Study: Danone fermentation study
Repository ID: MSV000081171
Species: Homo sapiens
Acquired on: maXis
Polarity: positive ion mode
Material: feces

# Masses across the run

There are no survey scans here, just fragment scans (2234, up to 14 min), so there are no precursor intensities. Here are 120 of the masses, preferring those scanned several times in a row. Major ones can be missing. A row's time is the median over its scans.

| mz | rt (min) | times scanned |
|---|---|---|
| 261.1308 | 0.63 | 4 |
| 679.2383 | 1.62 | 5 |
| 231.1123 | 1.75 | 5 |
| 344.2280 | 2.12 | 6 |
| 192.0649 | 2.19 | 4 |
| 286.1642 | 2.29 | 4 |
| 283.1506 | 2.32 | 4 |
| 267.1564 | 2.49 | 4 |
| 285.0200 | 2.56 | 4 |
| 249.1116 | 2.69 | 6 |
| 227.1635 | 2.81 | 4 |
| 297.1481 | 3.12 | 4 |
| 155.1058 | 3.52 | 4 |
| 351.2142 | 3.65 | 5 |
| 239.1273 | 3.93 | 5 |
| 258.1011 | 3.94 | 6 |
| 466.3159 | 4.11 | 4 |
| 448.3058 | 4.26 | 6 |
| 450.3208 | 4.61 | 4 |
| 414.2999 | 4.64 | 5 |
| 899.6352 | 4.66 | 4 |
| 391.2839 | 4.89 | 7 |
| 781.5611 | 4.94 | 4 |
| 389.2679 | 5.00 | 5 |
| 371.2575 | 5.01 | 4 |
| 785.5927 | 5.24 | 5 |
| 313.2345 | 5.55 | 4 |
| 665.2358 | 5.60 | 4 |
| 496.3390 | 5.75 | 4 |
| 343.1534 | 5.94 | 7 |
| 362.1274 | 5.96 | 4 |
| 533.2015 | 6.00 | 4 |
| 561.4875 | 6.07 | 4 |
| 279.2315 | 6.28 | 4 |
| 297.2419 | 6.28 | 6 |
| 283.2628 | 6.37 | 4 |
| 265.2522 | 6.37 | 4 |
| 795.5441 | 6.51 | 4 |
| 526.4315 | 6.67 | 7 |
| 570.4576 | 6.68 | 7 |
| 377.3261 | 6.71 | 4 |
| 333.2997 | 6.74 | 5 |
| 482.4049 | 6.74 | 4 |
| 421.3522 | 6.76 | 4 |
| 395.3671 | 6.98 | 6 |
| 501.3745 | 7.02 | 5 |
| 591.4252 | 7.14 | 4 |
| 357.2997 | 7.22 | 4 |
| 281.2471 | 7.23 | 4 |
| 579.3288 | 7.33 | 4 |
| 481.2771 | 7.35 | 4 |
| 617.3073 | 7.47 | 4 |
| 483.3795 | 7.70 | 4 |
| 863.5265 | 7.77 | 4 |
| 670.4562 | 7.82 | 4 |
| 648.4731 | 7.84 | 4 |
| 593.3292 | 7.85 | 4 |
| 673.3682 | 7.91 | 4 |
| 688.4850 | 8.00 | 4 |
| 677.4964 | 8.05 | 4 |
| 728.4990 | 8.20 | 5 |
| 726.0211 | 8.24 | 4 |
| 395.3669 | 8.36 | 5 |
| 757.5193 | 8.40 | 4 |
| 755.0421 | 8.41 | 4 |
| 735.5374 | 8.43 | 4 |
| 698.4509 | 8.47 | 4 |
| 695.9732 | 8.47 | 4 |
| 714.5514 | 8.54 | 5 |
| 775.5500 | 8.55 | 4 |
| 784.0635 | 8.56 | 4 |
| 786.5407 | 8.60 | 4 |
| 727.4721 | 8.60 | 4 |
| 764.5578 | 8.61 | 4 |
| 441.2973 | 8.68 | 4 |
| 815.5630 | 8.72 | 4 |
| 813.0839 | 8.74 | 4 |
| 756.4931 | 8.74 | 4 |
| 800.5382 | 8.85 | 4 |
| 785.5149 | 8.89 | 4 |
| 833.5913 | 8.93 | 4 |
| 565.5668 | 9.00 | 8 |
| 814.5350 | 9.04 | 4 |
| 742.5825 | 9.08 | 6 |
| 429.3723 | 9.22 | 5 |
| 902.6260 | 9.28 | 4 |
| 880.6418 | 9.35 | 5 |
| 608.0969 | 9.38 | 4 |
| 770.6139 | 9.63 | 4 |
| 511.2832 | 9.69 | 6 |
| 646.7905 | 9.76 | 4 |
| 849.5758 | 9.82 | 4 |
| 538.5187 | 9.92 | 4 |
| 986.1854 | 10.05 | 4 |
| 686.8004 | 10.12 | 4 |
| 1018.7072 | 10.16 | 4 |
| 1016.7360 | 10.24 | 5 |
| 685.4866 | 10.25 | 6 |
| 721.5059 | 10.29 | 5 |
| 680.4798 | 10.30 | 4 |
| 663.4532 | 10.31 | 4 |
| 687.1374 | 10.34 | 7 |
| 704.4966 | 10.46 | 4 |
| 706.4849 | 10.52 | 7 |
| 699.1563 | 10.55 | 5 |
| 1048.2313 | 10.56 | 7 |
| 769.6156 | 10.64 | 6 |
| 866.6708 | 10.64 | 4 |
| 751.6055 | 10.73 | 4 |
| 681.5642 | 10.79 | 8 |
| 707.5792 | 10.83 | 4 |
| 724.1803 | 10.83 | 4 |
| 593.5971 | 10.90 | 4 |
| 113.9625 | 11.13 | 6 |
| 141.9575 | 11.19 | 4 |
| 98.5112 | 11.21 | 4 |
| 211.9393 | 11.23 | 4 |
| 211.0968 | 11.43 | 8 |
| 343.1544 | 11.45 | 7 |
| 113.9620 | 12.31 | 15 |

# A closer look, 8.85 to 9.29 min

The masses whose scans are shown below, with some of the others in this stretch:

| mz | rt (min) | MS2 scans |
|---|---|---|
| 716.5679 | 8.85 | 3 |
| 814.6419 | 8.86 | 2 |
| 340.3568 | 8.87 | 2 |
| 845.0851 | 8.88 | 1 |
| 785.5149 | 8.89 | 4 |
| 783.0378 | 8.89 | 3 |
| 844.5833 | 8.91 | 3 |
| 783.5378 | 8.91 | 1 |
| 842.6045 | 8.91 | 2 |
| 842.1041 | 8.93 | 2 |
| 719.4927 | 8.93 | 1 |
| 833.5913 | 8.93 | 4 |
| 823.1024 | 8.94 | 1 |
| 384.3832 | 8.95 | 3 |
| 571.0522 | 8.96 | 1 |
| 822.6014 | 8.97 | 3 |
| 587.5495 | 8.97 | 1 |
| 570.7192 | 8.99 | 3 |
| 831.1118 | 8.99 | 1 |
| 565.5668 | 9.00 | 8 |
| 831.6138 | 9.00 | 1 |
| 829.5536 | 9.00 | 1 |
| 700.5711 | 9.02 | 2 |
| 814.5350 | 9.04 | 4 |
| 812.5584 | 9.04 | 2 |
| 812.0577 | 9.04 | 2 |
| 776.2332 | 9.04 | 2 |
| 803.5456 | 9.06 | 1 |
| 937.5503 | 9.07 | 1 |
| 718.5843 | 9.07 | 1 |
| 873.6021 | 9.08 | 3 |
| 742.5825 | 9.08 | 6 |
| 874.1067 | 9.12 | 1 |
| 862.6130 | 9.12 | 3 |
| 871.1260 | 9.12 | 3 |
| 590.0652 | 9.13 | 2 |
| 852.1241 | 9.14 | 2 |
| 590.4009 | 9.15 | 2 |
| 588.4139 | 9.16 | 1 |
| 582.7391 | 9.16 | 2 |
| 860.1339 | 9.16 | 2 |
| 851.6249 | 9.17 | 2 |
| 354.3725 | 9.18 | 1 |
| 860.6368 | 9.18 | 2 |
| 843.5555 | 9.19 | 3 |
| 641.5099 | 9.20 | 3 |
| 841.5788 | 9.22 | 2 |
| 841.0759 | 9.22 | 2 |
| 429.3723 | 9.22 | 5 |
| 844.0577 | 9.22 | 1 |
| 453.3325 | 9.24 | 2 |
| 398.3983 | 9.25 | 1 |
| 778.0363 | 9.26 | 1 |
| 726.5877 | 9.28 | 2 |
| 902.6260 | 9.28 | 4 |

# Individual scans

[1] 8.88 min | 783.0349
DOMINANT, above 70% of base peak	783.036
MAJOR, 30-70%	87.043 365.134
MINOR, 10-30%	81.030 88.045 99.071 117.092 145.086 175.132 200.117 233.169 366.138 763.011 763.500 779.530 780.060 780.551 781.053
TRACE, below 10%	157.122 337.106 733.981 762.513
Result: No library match. Formula: undetermined. Small ions: 157.122 C9H17O2+, 145.086 C7H13O3+, 87.043 C4H7O2+.

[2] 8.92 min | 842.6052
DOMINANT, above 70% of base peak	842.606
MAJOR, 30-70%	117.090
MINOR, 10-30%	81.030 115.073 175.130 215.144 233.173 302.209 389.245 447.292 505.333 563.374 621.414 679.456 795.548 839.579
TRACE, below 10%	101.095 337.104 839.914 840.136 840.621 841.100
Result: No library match. Formula: undetermined. Small ions: 101.095 C6H13O+.

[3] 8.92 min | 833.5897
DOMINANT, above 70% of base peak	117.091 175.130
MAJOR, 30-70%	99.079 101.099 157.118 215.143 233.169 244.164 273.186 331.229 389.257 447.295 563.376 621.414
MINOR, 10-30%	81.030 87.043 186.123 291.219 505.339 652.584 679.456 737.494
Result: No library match. Formula: undetermined. Small ions: 117.091 C6H13O2+, 87.043 C4H7O2+.

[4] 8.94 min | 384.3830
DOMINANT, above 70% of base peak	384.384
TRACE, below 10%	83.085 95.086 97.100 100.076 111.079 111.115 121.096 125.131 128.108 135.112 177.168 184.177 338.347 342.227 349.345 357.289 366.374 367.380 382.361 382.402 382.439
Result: Best ion formula, uncertain: C24H50NO2+.

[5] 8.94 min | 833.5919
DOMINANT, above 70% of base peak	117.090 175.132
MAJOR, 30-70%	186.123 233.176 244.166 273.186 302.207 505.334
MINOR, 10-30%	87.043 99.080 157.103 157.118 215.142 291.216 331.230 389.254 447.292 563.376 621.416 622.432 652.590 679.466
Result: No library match. Formula: undetermined. Small ions: 117.090 C6H13O2+, 99.080 C6H11O+, 87.043 C4H7O2+.

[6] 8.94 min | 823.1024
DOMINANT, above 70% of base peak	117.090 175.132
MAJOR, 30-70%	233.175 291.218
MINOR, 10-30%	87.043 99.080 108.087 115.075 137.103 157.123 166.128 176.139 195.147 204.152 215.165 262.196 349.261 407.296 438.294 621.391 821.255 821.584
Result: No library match. Formula: undetermined. Small ions: 115.075 C6H11O2+, 99.080 C6H11O+.

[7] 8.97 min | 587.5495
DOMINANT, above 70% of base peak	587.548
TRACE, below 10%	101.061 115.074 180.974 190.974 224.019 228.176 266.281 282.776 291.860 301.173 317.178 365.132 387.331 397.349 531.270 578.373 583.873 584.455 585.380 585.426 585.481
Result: Best ion formula, uncertain: C36H72N2NaO2+. This ion alone may not settle the call.

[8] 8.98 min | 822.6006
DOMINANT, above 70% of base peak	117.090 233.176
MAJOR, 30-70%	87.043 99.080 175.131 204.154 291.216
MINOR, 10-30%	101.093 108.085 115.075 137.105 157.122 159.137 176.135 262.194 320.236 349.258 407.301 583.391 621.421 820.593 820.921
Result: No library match. Formula: undetermined. Small ions: 157.122 C9H17O2+, 115.075 C6H11O2+, 99.080 C6H11O+.

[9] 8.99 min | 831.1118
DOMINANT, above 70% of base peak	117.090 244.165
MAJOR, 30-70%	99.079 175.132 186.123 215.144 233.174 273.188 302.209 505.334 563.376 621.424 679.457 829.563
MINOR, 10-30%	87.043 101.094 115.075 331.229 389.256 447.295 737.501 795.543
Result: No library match. Formula: undetermined. Small ions: 115.075 C6H11O2+.

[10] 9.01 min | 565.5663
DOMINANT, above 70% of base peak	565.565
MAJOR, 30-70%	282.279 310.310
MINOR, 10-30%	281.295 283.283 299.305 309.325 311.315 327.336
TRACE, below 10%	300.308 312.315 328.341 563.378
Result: [M+H]+ of C36H72N2O2; probably N-[2-(hexadecanoylamino)ethyl]octadecanamide, CCCCCCCCCCCCCCCCCC(=O)NCCNC(=O)CCCCCCCCCCCCCCC or a near isomer.
Peak assignments: m/z 282.279 C18H36NO+; m/z 299.305 C18H39N2O+; m/z 309.325 C20H41N2+; m/z 310.310 C20H40NO+; m/z 327.336 C20H43N2O+; m/z 565.565 C36H73N2O2+ (precursor)

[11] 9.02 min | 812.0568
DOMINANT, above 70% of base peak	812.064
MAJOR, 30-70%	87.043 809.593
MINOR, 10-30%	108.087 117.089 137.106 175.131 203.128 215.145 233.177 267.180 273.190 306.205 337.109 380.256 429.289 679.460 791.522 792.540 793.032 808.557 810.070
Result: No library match. Formula: undetermined. Small ions: 137.106 C8H13N2+, 87.043 C4H7O2+.

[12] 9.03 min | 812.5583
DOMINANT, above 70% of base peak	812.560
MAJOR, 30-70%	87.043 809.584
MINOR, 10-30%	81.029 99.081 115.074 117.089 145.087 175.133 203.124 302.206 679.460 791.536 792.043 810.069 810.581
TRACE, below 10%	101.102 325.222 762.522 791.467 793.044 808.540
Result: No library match. Formula: undetermined.

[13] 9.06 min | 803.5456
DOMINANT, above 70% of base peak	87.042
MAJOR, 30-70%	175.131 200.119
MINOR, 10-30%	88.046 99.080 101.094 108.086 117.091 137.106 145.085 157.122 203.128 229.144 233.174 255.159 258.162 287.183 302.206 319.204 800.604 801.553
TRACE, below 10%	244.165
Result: Best ion formula, uncertain: C48H76NaO8+. This scan alone may not settle the call.

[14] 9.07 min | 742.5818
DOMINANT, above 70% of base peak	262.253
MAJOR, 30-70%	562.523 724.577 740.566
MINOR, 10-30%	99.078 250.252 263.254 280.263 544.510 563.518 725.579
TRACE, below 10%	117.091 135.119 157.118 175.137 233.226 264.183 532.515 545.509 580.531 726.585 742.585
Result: Ion formula C42H80NO9+; adduct and structure open. This scan alone may not settle the call.

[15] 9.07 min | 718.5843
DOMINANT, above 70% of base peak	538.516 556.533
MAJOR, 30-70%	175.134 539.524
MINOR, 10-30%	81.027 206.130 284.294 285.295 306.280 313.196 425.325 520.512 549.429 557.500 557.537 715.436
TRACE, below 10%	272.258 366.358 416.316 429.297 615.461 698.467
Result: Ion formula C40H80NO9+; adduct and structure open. This scan alone may not settle the call.

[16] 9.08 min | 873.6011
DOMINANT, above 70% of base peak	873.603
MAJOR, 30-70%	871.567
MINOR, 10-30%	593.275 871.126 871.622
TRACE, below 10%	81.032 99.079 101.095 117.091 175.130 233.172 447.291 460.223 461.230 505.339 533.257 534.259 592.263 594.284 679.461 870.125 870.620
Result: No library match. Formula: undetermined. Small ions: 117.091 C6H13O2+, 101.095 C6H13O+.

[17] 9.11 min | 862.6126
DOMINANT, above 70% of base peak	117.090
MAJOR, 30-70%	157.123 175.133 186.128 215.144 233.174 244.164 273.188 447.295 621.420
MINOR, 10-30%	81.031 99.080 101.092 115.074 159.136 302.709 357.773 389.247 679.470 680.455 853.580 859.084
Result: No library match. Formula: undetermined. Small ions: 117.090 C6H13O2+, 99.080 C6H11O+.

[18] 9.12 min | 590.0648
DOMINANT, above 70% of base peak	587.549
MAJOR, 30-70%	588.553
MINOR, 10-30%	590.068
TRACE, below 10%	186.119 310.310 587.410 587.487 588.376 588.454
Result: Likely inorganic or metal-containing ion.

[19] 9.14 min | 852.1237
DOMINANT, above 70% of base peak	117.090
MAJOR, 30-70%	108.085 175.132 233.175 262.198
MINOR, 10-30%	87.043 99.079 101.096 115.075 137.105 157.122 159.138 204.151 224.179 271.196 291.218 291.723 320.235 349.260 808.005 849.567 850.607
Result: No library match. Formula: undetermined. Small ions: 157.122 C9H17O2+, 115.075 C6H11O2+, 101.096 C6H13O+, 87.043 C4H7O2+.

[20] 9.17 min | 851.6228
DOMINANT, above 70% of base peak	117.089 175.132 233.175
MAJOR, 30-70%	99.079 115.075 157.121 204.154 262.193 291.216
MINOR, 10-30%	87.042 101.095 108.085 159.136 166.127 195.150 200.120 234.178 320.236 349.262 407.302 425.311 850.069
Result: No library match. Formula: undetermined. Small ions: 115.075 C6H11O2+.

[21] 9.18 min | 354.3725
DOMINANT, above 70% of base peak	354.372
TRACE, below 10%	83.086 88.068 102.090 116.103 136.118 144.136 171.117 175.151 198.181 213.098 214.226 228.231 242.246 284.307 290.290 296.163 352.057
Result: Best ion formula, uncertain: C23H48NO+. This scan alone may not settle the call.

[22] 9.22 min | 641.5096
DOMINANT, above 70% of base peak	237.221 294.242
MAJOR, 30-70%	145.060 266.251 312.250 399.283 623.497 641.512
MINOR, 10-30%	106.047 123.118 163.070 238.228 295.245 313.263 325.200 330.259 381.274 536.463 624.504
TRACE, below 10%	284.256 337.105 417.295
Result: Ion C36H69N2O7+, likely [M+H]+ of C36H68N2O7; structure open.
Structure candidates for C36H68N2O7 [M+H]+, most likely first: Topostin D (D640), CCCCCCCCCCCCCC(CC(=O)NCC(=O)NC(CO)C(=O)O)OC(=O)CCCCCCCCCCCC(C)C (0.14); CC(C)CCCCCCCCCCCC(=O)OC(CCCCCCCCCCC(C)C)CC(=O)NCC(=O)NC(CO)C(=O)O (0.14); NAGlySer 15:0/16:0, CCCCCCCCCCCCCCC(=O)OC(CCCCCCCC)CCCCCCC(=O)NCC(=O)NC(CO)C(=O)O (0.04); none of these (0.68)
Peak assignments: m/z 145.060 C5H9N2O3+; m/z 163.070 C5H11N2O4+; m/z 237.221 C16H29O+; m/z 284.256 C17H34NO2+; m/z 294.242 C18H32NO2+; m/z 313.263 C21H33N2+; m/z 325.200 C18H29O5+; m/z 381.274 C21H37N2O4+; m/z 399.283 C21H39N2O5+; m/z 417.295 C21H41N2O6+; m/z 536.463 C33H62NO4+; m/z 623.497 C36H67N2O6+ loss of H2O; m/z 641.512 C36H69N2O7+ (precursor)

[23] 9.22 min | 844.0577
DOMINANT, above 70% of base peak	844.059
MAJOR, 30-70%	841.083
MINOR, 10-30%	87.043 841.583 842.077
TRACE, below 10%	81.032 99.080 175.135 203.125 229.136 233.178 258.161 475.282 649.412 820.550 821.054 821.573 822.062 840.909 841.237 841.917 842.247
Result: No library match. Formula: undetermined. Small ions: 99.080 C6H11O+, 87.043 C4H7O2+.

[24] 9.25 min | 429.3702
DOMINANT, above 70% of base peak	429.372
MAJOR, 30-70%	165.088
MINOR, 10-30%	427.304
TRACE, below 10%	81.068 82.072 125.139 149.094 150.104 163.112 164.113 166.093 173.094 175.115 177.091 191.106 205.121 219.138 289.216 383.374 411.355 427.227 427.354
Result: Ion formula C29H49O2+; adduct and structure open. This scan alone may not settle the call.

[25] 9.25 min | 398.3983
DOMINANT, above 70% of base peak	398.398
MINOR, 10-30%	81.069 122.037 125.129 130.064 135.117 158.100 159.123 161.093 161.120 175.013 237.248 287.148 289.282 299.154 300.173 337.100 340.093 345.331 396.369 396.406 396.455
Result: Best ion formula, uncertain: C25H52NO2+. This scan alone may not settle the call. Much of the strong signal is not assigned to this ion.

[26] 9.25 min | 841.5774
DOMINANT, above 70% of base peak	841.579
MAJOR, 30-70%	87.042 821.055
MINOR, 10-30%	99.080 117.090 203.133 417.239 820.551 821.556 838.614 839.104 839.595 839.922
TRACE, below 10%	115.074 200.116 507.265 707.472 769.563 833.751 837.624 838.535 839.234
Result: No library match. Formula: undetermined. Small ions: 99.080 C6H11O+.

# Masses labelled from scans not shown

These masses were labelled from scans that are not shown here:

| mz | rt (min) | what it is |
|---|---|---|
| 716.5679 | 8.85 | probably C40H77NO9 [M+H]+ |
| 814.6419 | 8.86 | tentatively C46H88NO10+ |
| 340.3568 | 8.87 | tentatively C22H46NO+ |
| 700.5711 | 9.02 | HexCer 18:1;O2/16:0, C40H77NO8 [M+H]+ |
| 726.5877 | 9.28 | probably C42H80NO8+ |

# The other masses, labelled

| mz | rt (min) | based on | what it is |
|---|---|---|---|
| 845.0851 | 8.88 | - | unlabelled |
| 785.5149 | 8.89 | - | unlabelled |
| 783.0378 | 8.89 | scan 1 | unlabelled |
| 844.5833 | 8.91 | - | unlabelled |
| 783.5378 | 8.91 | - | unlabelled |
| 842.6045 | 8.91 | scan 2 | unlabelled |
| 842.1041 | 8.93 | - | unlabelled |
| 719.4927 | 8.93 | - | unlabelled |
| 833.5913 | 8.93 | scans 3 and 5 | unlabelled |
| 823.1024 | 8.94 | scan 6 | unlabelled |
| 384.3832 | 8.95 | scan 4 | tentatively C24H50NO2+ |
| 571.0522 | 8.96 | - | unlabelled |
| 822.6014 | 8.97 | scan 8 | unlabelled |
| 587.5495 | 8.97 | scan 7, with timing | probably [M+Na]+ of the molecule that gives 565.5668 (likely N-[2-(hexadecanoylamino)ethyl]octadecanamide or an isomer), usually a lab contaminant |
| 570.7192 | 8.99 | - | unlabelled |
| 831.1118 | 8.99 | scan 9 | unlabelled |
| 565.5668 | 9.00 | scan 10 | likely N-[2-(hexadecanoylamino)ethyl]octadecanamide or an isomer, C36H72N2O2 [M+H]+, usually a lab contaminant |
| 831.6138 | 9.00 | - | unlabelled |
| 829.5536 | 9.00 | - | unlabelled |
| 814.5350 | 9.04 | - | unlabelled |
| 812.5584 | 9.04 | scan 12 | unlabelled |
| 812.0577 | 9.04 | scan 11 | unlabelled |
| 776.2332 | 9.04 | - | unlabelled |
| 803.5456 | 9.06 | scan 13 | tentatively C48H76NaO8+ |
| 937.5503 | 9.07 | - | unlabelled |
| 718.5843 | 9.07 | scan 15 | probably C40H80NO9+ |
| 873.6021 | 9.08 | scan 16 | unlabelled |
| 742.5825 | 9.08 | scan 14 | probably C42H80NO9+ |
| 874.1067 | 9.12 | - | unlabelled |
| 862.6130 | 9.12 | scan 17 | unlabelled |
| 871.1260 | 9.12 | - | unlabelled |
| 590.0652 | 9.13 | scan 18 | probably an inorganic or metal-containing ion |
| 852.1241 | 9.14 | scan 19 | unlabelled |
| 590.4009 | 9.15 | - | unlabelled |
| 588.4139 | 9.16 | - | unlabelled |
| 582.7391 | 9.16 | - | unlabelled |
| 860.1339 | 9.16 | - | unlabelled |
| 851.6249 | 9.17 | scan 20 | unlabelled |
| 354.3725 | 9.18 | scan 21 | tentatively C23H48NO+ |
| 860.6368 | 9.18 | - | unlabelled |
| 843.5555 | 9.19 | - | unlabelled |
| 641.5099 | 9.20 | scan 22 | probably C36H68N2O7 [M+H]+ |
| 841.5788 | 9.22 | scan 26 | unlabelled |
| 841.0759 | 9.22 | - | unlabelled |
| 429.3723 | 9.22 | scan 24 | probably C29H49O2+ |
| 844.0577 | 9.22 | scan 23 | unlabelled |
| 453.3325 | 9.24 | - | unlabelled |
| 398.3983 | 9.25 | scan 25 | tentatively C25H52NO2+ (the spectrum may be mixed) |
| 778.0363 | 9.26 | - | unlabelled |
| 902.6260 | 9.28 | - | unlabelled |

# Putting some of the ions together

- At 9.00 min, 2 masses probably come from one molecule, likely N-[2-(hexadecanoylamino)ethyl]octadecanamide or an isomer (C36H72N2O2), usually a lab contaminant: 565.5668 [M+H]+ and 587.5495 [M+Na]+.